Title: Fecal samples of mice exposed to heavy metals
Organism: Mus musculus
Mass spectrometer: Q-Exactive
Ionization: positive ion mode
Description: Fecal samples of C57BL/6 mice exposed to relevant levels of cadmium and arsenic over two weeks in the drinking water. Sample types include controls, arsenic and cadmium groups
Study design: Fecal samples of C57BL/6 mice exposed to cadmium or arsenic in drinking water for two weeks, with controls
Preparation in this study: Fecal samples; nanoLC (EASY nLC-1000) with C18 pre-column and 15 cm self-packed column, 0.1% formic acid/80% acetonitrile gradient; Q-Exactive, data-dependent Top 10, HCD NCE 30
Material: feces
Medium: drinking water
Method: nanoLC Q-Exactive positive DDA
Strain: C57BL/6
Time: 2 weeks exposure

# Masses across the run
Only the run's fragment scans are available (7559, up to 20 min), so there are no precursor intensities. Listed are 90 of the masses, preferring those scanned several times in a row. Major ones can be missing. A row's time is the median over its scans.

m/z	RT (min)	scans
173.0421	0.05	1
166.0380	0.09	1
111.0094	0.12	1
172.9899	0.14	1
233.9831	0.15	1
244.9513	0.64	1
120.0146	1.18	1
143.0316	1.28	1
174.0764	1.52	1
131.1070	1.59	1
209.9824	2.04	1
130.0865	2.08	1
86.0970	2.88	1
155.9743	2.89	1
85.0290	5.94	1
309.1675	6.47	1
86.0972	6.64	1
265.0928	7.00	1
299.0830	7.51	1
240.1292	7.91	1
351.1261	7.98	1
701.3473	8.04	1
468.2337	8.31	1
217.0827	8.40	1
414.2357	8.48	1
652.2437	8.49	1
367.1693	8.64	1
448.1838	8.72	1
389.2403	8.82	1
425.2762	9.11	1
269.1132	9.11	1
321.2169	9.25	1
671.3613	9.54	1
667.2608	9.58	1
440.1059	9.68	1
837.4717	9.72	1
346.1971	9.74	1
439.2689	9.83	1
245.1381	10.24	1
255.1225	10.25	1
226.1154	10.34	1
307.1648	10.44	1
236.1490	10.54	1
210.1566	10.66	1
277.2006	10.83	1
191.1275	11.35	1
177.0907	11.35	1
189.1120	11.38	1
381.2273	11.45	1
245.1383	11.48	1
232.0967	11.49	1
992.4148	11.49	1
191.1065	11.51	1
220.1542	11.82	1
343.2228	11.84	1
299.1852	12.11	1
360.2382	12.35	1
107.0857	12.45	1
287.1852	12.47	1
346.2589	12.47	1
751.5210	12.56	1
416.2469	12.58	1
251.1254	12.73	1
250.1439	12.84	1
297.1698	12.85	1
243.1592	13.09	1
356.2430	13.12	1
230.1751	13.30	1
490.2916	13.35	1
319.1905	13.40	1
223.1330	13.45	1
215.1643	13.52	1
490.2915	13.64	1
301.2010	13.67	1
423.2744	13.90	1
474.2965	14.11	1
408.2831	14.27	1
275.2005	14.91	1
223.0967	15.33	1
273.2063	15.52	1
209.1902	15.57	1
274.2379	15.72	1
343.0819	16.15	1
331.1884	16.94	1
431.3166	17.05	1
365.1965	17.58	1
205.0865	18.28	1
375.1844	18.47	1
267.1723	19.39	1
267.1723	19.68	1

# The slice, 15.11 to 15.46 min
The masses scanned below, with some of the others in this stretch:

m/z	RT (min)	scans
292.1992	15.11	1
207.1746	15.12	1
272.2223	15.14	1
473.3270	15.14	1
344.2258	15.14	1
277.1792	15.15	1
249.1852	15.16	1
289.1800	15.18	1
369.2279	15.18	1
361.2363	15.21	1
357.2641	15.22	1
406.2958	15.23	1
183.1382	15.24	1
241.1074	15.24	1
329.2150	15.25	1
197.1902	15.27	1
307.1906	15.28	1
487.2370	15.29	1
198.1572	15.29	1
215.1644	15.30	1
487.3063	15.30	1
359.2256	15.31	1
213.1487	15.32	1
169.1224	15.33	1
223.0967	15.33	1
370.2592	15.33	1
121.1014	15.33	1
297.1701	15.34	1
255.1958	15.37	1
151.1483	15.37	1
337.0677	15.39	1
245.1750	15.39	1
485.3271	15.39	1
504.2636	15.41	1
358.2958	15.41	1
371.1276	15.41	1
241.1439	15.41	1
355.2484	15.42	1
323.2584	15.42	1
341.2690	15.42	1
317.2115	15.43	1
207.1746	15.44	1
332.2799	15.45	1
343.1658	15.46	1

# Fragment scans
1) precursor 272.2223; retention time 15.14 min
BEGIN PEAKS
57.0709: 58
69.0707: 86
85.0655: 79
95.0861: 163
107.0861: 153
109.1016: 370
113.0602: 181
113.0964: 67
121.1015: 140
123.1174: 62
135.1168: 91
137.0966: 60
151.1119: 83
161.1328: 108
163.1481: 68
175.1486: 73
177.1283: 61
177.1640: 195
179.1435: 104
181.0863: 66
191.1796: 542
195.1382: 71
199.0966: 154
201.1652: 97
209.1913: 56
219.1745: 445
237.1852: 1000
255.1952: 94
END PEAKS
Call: Likely formula C15H26O3 ([M+NH4]+, ion C15H30NO3+). Confidence 0.97.
Peak assignments:
  57.0709 C4H9+
  69.0707 C5H9+
  85.0655 C5H9O+
  95.0861 C7H11+
  107.0861 C8H11+
  109.1016 C8H13+
  113.0602 C6H9O2+
  113.0964 C7H13O+
  121.1015 C9H13+
  123.1174 C9H15+
  135.1168 C10H15+
  137.0966 C9H13O+
  161.1328 C12H17+
  163.1481 C12H19+
  175.1486 C13H19+
  177.1283 C12H17O+
  177.1640 C13H21+
  179.1435 C12H19O+
  191.1796 C14H23+
  195.1382 C12H19O2+
  201.1652 C15H21+
  209.1913 C14H25O+ loss of CH5NO2
  219.1745 C15H23O+ loss of 2 H2O + NH3
  237.1852 C15H25O2+ loss of H2O + NH3
  255.1952 C15H27O3+ loss of NH3

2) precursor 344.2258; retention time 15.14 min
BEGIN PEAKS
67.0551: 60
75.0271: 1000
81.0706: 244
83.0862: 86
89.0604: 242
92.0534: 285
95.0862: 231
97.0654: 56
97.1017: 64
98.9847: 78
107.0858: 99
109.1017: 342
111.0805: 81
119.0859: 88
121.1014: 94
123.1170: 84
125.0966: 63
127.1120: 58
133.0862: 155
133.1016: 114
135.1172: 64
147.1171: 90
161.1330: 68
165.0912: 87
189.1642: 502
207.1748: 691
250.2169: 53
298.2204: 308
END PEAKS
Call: Likely formula C18H33NO3S ([M+H]+, ion C18H34NO3S+). Confidence 0.93.
Peak assignments:
  67.0551 C5H7+
  75.0271 C3H7S+
  81.0706 C6H9+
  83.0862 C6H11+
  92.0534 C3H10NS+
  95.0862 C7H11+
  97.0654 C6H9O+
  97.1017 C7H13+
  107.0858 C8H11+
  109.1017 C8H13+
  111.0805 C7H11O+
  119.0859 C9H11+
  121.1014 C9H13+
  123.1170 C9H15+
  125.0966 C8H13O+
  127.1120 C8H15O+
  133.1016 C10H13+
  135.1172 C10H15+
  147.1171 C11H15+
  161.1330 C12H17+
  165.0912 C10H13O2+
  189.1642 C14H21+
  207.1748 C14H23O+
  250.2169 C16H28NO+ loss of C2H6O2S
  298.2204 C17H32NOS+ loss of CH2O2

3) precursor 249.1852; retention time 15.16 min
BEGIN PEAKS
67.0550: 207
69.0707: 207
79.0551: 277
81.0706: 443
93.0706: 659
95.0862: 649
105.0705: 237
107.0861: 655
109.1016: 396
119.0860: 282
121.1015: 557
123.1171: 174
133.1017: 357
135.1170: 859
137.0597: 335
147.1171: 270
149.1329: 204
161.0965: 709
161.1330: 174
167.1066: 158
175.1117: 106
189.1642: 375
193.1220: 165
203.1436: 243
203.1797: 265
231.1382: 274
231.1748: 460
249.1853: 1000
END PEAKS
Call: Ion formula C16H25O2+; adduct and structure open. Confidence 1.00.
Peak assignments:
  67.0550 C5H7+
  69.0707 C5H9+
  79.0551 C6H7+
  81.0706 C6H9+
  93.0706 C7H9+
  95.0862 C7H11+
  105.0705 C8H9+
  107.0861 C8H11+
  109.1016 C8H13+
  119.0860 C9H11+
  121.1015 C9H13+
  123.1171 C9H15+
  133.1017 C10H13+
  135.1170 C10H15+
  137.0597 C8H9O2+
  147.1171 C11H15+
  149.1329 C11H17+
  161.0965 C11H13O+ loss of C5H12O
  161.1330 C12H17+ loss of C4H8O2
  167.1066 C10H15O2+ loss of C6H10
  175.1117 C12H15O+ loss of C4H10O
  189.1642 C14H21+ loss of C2H4O2
  193.1220 C12H17O2+ loss of C4H8
  203.1436 C14H19O+ loss of C2H6O
  203.1797 C15H23+ loss of CH2O2
  231.1748 C16H23O+ loss of H2O
  249.1853 precursor

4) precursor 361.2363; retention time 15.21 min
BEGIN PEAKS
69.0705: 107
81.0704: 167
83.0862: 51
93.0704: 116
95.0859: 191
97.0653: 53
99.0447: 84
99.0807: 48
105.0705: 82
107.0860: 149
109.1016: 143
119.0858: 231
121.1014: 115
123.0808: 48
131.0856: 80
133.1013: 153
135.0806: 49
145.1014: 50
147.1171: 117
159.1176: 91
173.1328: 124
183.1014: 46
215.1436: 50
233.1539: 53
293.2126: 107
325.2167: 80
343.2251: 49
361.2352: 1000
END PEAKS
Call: Likely formula C20H34O4 ([M+Na]+, ion C20H34NaO4+). Confidence 0.70.
Ranked candidates for C20H34O4 [M+Na]+:
  aphidicolin, CC1(CO)C(O)CCC2(C)C1CCC1CC3CC12CCC3(O)CO, p=17%
  Kirenol, CC1(C(O)CO)C=C2CCC3C(C)(CO)CC(O)CC3(C)C2CC1, p=10%
  other, p=73%
Peak assignments:
  69.0705 C5H9+
  81.0704 C6H9+
  83.0862 C6H11+
  93.0704 C7H9+
  95.0859 C7H11+
  97.0653 C6H9O+
  99.0447 C5H7O2+
  99.0807 C6H11O+
  105.0705 C8H9+
  107.0860 C8H11+
  109.1016 C8H13+
  119.0858 C9H11+
  121.1014 C9H13+
  123.0808 C8H11O+
  131.0856 C10H11+
  133.1013 C10H13+
  135.0806 C9H11O+
  145.1014 C11H13+
  147.1171 C11H15+
  159.1176 C12H15+
  173.1328 C13H17+
  183.1014 C10H15O3+
  233.1539 C15H21O2+
  293.2126 C18H29O3+ loss of C2H5NaO
  343.2251 C20H32NaO3+ loss of H2O
  361.2352 precursor

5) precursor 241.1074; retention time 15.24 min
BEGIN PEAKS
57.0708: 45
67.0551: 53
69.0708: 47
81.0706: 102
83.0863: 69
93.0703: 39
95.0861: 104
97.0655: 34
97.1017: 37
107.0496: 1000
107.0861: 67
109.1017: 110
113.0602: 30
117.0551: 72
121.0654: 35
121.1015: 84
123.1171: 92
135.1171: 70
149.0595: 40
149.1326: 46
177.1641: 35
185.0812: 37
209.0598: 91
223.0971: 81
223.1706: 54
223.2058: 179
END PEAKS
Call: Likely formula C12H16O5 ([M+H]+, ion C12H17O5+). Confidence 0.99.
Peak assignments:
  57.0708 C4H9+
  67.0551 C5H7+
  69.0708 C5H9+
  81.0706 C6H9+
  83.0863 C6H11+
  95.0861 C7H11+
  107.0496 C7H7O+
  107.0861 C8H11+
  109.1017 C8H13+
  117.0551 C5H9O3+
  121.1015 C9H13+
  123.1171 C9H15+
  135.1171 C10H15+
  223.0971 C12H15O4+ loss of H2O

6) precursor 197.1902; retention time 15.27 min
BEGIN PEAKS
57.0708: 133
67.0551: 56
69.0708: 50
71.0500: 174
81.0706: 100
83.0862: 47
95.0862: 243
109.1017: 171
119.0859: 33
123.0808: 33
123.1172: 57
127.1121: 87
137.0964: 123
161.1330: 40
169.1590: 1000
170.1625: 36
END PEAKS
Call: Ion formula C13H25O+; adduct and structure open. Confidence 1.00.
Peak assignments:
  57.0708 C4H9+
  67.0551 C5H7+
  69.0708 C5H9+
  71.0500 C4H7O+
  81.0706 C6H9+
  83.0862 C6H11+
  95.0862 C7H11+
  109.1017 C8H13+ loss of C5H12O
  123.1172 C9H15+ loss of C4H10O
  127.1121 C8H15O+ loss of C5H10
  169.1590 C11H21O+ loss of C2H4

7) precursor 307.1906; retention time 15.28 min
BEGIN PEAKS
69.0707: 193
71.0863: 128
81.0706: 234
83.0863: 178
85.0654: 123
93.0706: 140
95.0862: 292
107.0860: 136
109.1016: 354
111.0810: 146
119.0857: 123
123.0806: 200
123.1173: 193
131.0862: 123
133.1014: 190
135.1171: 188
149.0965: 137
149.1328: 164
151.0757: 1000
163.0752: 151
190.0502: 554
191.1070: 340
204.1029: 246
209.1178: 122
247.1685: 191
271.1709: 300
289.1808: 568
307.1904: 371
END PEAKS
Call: Ion formula C18H27O4+; adduct and structure open. Confidence 0.97.
Peak assignments:
  69.0707 C5H9+
  71.0863 C5H11+
  81.0706 C6H9+
  83.0863 C6H11+
  85.0654 C5H9O+
  93.0706 C7H9+
  95.0862 C7H11+
  107.0860 C8H11+
  109.1016 C8H13+
  111.0810 C7H11O+
  119.0857 C9H11+
  123.0806 C8H11O+
  123.1173 C9H15+
  131.0862 C10H11+
  133.1014 C10H13+
  135.1171 C10H15+
  149.0965 C10H13O+
  149.1328 C11H17+
  151.0757 C9H11O2+
  163.0752 C10H11O2+
  191.1070 C12H15O2+
  209.1178 C12H17O3+ loss of C6H10O
  271.1709 C18H23O2+ loss of 2 H2O
  289.1808 C18H25O3+ loss of H2O
  307.1904 precursor

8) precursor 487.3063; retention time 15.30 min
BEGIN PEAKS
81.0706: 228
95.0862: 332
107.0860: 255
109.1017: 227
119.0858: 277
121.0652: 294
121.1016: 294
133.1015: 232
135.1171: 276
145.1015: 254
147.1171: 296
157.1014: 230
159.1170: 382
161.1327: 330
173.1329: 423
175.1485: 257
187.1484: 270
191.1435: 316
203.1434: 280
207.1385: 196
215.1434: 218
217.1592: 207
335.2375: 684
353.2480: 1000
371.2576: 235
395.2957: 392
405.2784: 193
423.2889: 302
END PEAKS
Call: Ion formula C29H43O6+; adduct and structure open. Confidence 0.99.
Peak assignments:
  81.0706 C6H9+
  95.0862 C7H11+
  107.0860 C8H11+
  109.1017 C8H13+
  119.0858 C9H11+
  121.0652 C8H9O+
  121.1016 C9H13+
  133.1015 C10H13+
  135.1171 C10H15+
  145.1015 C11H13+
  147.1171 C11H15+
  157.1014 C12H13+
  159.1170 C12H15+
  161.1327 C12H17+
  173.1329 C13H17+
  175.1485 C13H19+
  187.1484 C14H19+
  191.1435 C13H19O+
  203.1434 C14H19O+
  207.1385 C13H19O2+
  215.1434 C15H19O+
  217.1592 C15H21O+
  335.2375 C24H31O+
  353.2480 C24H33O2+
  371.2576 C24H35O3+
  395.2957 C27H39O2+ loss of C2H4O4
  405.2784 C28H37O2+
  423.2889 C28H39O3+ loss of CH2O2 + H2O

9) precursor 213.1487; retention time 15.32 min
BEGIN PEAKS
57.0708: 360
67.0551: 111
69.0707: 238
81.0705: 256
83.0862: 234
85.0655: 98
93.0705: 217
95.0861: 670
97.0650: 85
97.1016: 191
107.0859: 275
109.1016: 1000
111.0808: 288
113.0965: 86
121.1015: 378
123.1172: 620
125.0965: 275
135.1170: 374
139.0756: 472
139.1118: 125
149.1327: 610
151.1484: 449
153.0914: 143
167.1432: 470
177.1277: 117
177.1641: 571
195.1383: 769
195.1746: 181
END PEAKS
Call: Ion formula C12H21O3+; adduct and structure open. Confidence 1.00.
Peak assignments:
  57.0708 C4H9+
  67.0551 C5H7+
  69.0707 C5H9+
  81.0705 C6H9+
  83.0862 C6H11+
  85.0655 C5H9O+
  93.0705 C7H9+
  95.0861 C7H11+
  97.0650 C6H9O+
  97.1016 C7H13+
  107.0859 C8H11+
  109.1016 C8H13+
  111.0808 C7H11O+
  113.0965 C7H13O+
  121.1015 C9H13+ loss of C3H8O3
  123.1172 C9H15+ loss of C3H6O3
  125.0965 C8H13O+ loss of C4H8O2
  135.1170 C10H15+ loss of C2H6O3
  139.0756 C8H11O2+ loss of C4H10O
  139.1118 C9H15O+ loss of C3H6O2
  149.1327 C11H17+ loss of CH2O2 + H2O
  151.1484 C11H19+ loss of CH2O3
  153.0914 C9H13O2+ loss of C3H8O
  167.1432 C11H19O+ loss of CH2O2
  177.1277 C12H17O+ loss of 2 H2O
  195.1383 C12H19O2+ loss of H2O

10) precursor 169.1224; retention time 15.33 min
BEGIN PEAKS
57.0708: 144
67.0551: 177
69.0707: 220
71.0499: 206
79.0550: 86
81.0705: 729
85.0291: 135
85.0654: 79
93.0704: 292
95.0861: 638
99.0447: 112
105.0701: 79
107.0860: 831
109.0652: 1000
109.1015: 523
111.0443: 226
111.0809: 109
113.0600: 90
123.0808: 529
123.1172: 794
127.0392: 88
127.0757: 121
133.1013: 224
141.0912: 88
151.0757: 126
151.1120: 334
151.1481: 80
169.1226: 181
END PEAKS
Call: Ion formula C10H17O2+; adduct and structure open. Confidence 1.00.
Peak assignments:
  57.0708 C4H9+
  67.0551 C5H7+
  69.0707 C5H9+
  71.0499 C4H7O+ loss of C6H10O
  79.0550 C6H7+ loss of C4H10O2
  81.0705 C6H9+ loss of C4H8O2
  85.0291 C4H5O2+ loss of C6H12
  85.0654 C5H9O+ loss of C5H8O
  93.0704 C7H9+ loss of C3H8O2
  95.0861 C7H11+ loss of C3H6O2
  99.0447 C5H7O2+ loss of C5H10
  105.0701 C8H9+
  107.0860 C8H11+ loss of C2H6O2
  109.0652 C7H9O+ loss of C3H8O
  109.1015 C8H13+ loss of C2H4O2
  111.0443 C6H7O2+ loss of C4H10
  111.0809 C7H11O+ loss of C3H6O
  113.0600 C6H9O2+ loss of C4H8
  123.0808 C8H11O+ loss of C2H6O
  123.1172 C9H15+ loss of CH2O2
  127.0757 C7H11O2+ loss of C3H6
  133.1013 C10H13+ loss of 2 H2O
  141.0912 C8H13O2+ loss of C2H4
  151.1120 C10H15O+ loss of H2O
  169.1226 precursor

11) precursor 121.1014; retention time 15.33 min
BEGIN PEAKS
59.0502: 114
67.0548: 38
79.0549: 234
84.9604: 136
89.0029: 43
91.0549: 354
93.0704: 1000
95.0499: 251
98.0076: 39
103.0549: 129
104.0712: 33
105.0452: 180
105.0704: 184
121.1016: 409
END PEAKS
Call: Ion formula C9H13+; adduct and structure open. Confidence 1.00.
Ranked candidates for C9H14O [M+H-H2O]+:
  2-methylocta-3,5,7-trien-2-ol, C=CC=CC=CC(C)(C)O, p=6%
  nona-3,5,7-trien-2-ol, CC=CC=CC=CC(C)O, p=6%
  2,6-dimethylhept-5-en-3-yn-2-ol, CC(C)=CC#CC(C)(C)O, p=4%
  other, p=84%
Peak assignments:
  79.0549 C6H7+ loss of C3H6
  91.0549 C7H7+ loss of C2H6
  93.0704 C7H9+ loss of C2H4
  105.0704 C8H9+ loss of CH4
  121.1016 precursor

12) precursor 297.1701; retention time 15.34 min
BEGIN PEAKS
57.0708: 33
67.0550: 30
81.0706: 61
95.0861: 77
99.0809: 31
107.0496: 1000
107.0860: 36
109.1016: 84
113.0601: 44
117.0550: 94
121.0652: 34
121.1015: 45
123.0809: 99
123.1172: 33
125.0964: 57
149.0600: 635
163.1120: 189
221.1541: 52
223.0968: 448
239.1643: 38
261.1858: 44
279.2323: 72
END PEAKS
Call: Likely formula C16H24O5 ([M+H]+, ion C16H25O5+). Confidence 0.98.
Peak assignments:
  81.0706 C6H9+
  95.0861 C7H11+
  107.0496 C7H7O+
  109.1016 C8H13+
  113.0601 C6H9O2+
  117.0550 C5H9O3+
  121.1015 C9H13+
  123.0809 C8H11O+
  125.0964 C8H13O+
  149.0600 C9H9O2+
  163.1120 C11H15O+
  221.1541 C14H21O2+ loss of C2H4O3
  223.0968 C12H15O4+ loss of C4H10O

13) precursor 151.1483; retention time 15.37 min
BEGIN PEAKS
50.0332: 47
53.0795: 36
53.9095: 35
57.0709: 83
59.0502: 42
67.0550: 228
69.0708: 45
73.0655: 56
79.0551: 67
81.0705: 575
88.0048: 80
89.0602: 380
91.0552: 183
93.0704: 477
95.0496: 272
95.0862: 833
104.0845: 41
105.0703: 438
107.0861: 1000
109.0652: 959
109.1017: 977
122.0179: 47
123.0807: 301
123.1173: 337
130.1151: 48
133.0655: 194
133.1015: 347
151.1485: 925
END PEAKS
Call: Ion formula C11H19+; adduct and structure open. Confidence 1.00.
Peak assignments:
  57.0709 C4H9+ loss of C7H10
  67.0550 C5H7+ loss of C6H12
  69.0708 C5H9+ loss of C6H10
  79.0551 C6H7+ loss of C5H12
  81.0705 C6H9+ loss of C5H10
  93.0704 C7H9+ loss of C4H10
  95.0862 C7H11+ loss of C4H8
  107.0861 C8H11+ loss of C3H8
  109.1017 C8H13+ loss of C3H6
  123.1173 C9H15+ loss of C2H4
  151.1485 precursor

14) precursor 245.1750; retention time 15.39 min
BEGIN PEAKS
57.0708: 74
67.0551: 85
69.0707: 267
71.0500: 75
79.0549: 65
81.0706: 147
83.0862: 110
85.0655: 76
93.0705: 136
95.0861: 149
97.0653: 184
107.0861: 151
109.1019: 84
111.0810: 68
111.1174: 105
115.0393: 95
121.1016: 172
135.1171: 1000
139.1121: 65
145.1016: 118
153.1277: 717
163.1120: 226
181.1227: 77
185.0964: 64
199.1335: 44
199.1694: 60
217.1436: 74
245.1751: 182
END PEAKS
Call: Likely formula C13H24O4 ([M+H]+, ion C13H25O4+). Confidence 0.97.
Peak assignments:
  57.0708 C4H9+
  67.0551 C5H7+
  69.0707 C5H9+
  71.0500 C4H7O+
  79.0549 C6H7+
  81.0706 C6H9+
  83.0862 C6H11+
  85.0655 C5H9O+
  93.0705 C7H9+
  95.0861 C7H11+
  97.0653 C6H9O+
  107.0861 C8H11+
  109.1019 C8H13+
  111.0810 C7H11O+
  111.1174 C8H15+
  115.0393 C5H7O3+
  121.1016 C9H13+
  135.1171 C10H15+
  139.1121 C9H15O+
  145.1016 C11H13+
  153.1277 C10H17O+ loss of C3H8O3
  163.1120 C11H15O+
  181.1227 C11H17O2+
  199.1335 C11H19O3+ loss of C2H6O
  199.1694 C12H23O2+ loss of CH2O2
  217.1436 C11H21O4+ loss of C2H4
  245.1751 precursor

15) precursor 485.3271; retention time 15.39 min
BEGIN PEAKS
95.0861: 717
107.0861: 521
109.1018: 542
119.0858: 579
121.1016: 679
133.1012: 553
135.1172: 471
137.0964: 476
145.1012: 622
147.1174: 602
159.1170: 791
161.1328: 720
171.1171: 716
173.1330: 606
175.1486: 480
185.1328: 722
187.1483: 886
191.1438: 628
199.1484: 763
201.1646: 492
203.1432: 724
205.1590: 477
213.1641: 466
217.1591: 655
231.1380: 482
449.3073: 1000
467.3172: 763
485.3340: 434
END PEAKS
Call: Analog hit: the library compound | C=C(C)C1CCC2(C(=O)O)CCC3(C)C(CCC4C5(C)CCC(=O)C(C)(C)C5C(O)CC43C)C12 | [M+H]+ | delta +13.9793 | +O -H2. That gives C30H44O5 ([M+H]+). The scaffold is a hypothesis.
Peak assignments:
  95.0861 C7H11+
  107.0861 C8H11+
  109.1018 C8H13+
  119.0858 C9H11+
  121.1016 C9H13+
  133.1012 C10H13+
  135.1172 C10H15+
  137.0964 C9H13O+
  145.1012 C11H13+
  147.1174 C11H15+
  159.1170 C12H15+
  161.1328 C12H17+
  171.1171 C13H15+
  173.1330 C13H17+
  175.1486 C13H19+
  185.1328 C14H17+
  187.1483 C14H19+
  191.1438 C13H19O+
  199.1484 C15H19+
  201.1646 C15H21+
  203.1432 C14H19O+
  205.1590 C14H21O+
  213.1641 C16H21+
  217.1591 C15H21O+
  231.1380 C15H19O2+
  449.3073 C30H41O3+ loss of 2 H2O
  467.3172 C30H43O4+ loss of H2O

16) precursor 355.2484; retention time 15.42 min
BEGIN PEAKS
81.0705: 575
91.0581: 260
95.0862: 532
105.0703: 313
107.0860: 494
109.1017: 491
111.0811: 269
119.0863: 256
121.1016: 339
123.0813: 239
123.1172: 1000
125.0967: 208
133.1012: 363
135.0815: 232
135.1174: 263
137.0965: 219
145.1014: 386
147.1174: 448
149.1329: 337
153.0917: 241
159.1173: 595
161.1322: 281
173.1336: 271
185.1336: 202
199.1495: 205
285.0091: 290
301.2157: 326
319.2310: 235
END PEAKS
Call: Likely formula C20H34O5 ([M+H]+, ion C20H35O5+). Confidence 0.85. Class: Prenol lipids.
Peak assignments:
  81.0705 C6H9+
  95.0862 C7H11+
  105.0703 C8H9+
  107.0860 C8H11+
  109.1017 C8H13+
  111.0811 C7H11O+
  119.0863 C9H11+
  121.1016 C9H13+
  123.0813 C8H11O+
  123.1172 C9H15+
  125.0967 C8H13O+
  133.1012 C10H13+
  135.0815 C9H11O+
  135.1174 C10H15+
  137.0965 C9H13O+
  145.1014 C11H13+
  147.1174 C11H15+
  149.1329 C11H17+
  153.0917 C9H13O2+
  159.1173 C12H15+
  161.1322 C12H17+
  173.1336 C13H17+
  185.1336 C14H17+
  301.2157 C20H29O2+ loss of 3 H2O

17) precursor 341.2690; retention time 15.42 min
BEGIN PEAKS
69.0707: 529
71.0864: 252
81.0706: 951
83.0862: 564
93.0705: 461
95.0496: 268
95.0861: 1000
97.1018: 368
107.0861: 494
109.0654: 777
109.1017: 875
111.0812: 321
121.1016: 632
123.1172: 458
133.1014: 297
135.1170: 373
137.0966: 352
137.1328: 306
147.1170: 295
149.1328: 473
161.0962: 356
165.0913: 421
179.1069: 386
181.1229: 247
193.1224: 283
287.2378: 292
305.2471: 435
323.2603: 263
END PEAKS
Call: Level 3: related to FA 20:3, with +H2O2 (+34.0055 Da). Formula C20H36O4, [M+H]+. Treat the relationship as a lead only.
Peak assignments:
  69.0707 C5H9+
  71.0864 C5H11+
  81.0706 C6H9+
  83.0862 C6H11+
  93.0705 C7H9+
  95.0861 C7H11+
  97.1018 C7H13+
  107.0861 C8H11+
  109.1017 C8H13+
  121.1016 C9H13+
  123.1172 C9H15+
  133.1014 C10H13+
  135.1170 C10H15+
  137.1328 C10H17+
  147.1170 C11H15+
  149.1328 C11H17+
  165.0913 C10H13O2+
  179.1069 C11H15O2+
  181.1229 C11H17O2+
  305.2471 C20H33O2+ loss of 2 H2O
  323.2603 C20H35O3+ loss of H2O

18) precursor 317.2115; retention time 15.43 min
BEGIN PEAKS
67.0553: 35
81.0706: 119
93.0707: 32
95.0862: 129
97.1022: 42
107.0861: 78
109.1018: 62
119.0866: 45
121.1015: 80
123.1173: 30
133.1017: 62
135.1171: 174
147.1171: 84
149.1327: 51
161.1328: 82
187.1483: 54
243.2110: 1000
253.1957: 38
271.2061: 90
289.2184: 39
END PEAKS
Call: Ion formula C20H29O3+; adduct and structure open. Confidence 1.00.
Peak assignments:
  81.0706 C6H9+
  95.0862 C7H11+
  97.1022 C7H13+
  107.0861 C8H11+
  109.1018 C8H13+
  119.0866 C9H11+
  121.1015 C9H13+
  133.1017 C10H13+
  135.1171 C10H15+
  147.1171 C11H15+
  149.1327 C11H17+
  161.1328 C12H17+
  187.1483 C14H19+
  243.2110 C18H27+ loss of C2H2O3
  271.2061 C19H27O+ loss of CH2O2

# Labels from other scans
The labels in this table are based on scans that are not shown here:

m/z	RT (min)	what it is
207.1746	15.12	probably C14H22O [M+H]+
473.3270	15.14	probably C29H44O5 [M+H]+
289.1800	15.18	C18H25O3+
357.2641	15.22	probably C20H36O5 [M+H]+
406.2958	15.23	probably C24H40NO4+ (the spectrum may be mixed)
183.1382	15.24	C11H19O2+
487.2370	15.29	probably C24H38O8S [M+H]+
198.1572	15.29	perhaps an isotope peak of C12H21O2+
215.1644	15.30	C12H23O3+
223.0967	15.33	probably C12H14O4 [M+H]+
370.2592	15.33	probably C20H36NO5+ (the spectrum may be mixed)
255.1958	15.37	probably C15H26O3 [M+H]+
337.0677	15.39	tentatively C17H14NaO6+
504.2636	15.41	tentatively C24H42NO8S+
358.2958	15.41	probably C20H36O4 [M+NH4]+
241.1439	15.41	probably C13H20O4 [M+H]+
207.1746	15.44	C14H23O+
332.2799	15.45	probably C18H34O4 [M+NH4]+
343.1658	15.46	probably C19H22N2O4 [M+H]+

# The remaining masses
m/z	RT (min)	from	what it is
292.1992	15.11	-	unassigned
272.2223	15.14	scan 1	probably C15H26O3 [M+NH4]+
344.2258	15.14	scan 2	probably C18H33NO3S [M+H]+
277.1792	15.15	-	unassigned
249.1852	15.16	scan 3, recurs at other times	C16H25O2+ (perhaps background, or a peak's tail)
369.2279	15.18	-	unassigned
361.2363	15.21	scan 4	probably C20H34O4 [M+Na]+
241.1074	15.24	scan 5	probably C12H16O5 [M+H]+
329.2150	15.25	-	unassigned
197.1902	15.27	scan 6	C13H25O+
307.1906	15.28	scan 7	C18H27O4+
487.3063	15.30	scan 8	C29H43O6+
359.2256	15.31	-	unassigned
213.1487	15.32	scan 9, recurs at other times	C12H21O3+ (perhaps background, or a peak's tail)
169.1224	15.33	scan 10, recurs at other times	C10H17O2+ (perhaps background, or a peak's tail)
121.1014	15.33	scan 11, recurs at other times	C9H13+ (perhaps background, or a peak's tail)
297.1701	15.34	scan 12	probably C16H24O5 [M+H]+
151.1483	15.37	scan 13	C11H19+
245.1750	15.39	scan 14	probably C13H24O4 [M+H]+
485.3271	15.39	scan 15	probably C30H44O5 [M+H]+
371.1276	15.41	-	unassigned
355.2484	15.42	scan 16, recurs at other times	probably C20H34O5 [M+H]+ (perhaps background, or a peak's tail)
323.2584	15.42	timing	probably [M+H-H2O]+ of the molecule that gives 358.2958 (C20H36O4)
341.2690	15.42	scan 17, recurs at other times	probably C20H36O4 [M+H]+ (perhaps background, or a peak's tail)
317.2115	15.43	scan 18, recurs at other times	C20H29O3+ (perhaps background, or a peak's tail)

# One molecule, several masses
- At 15.41 min, 2 masses probably come from one molecule, C20H36O4: 358.2958 [M+NH4]+ and 323.2584 [M+H-H2O]+.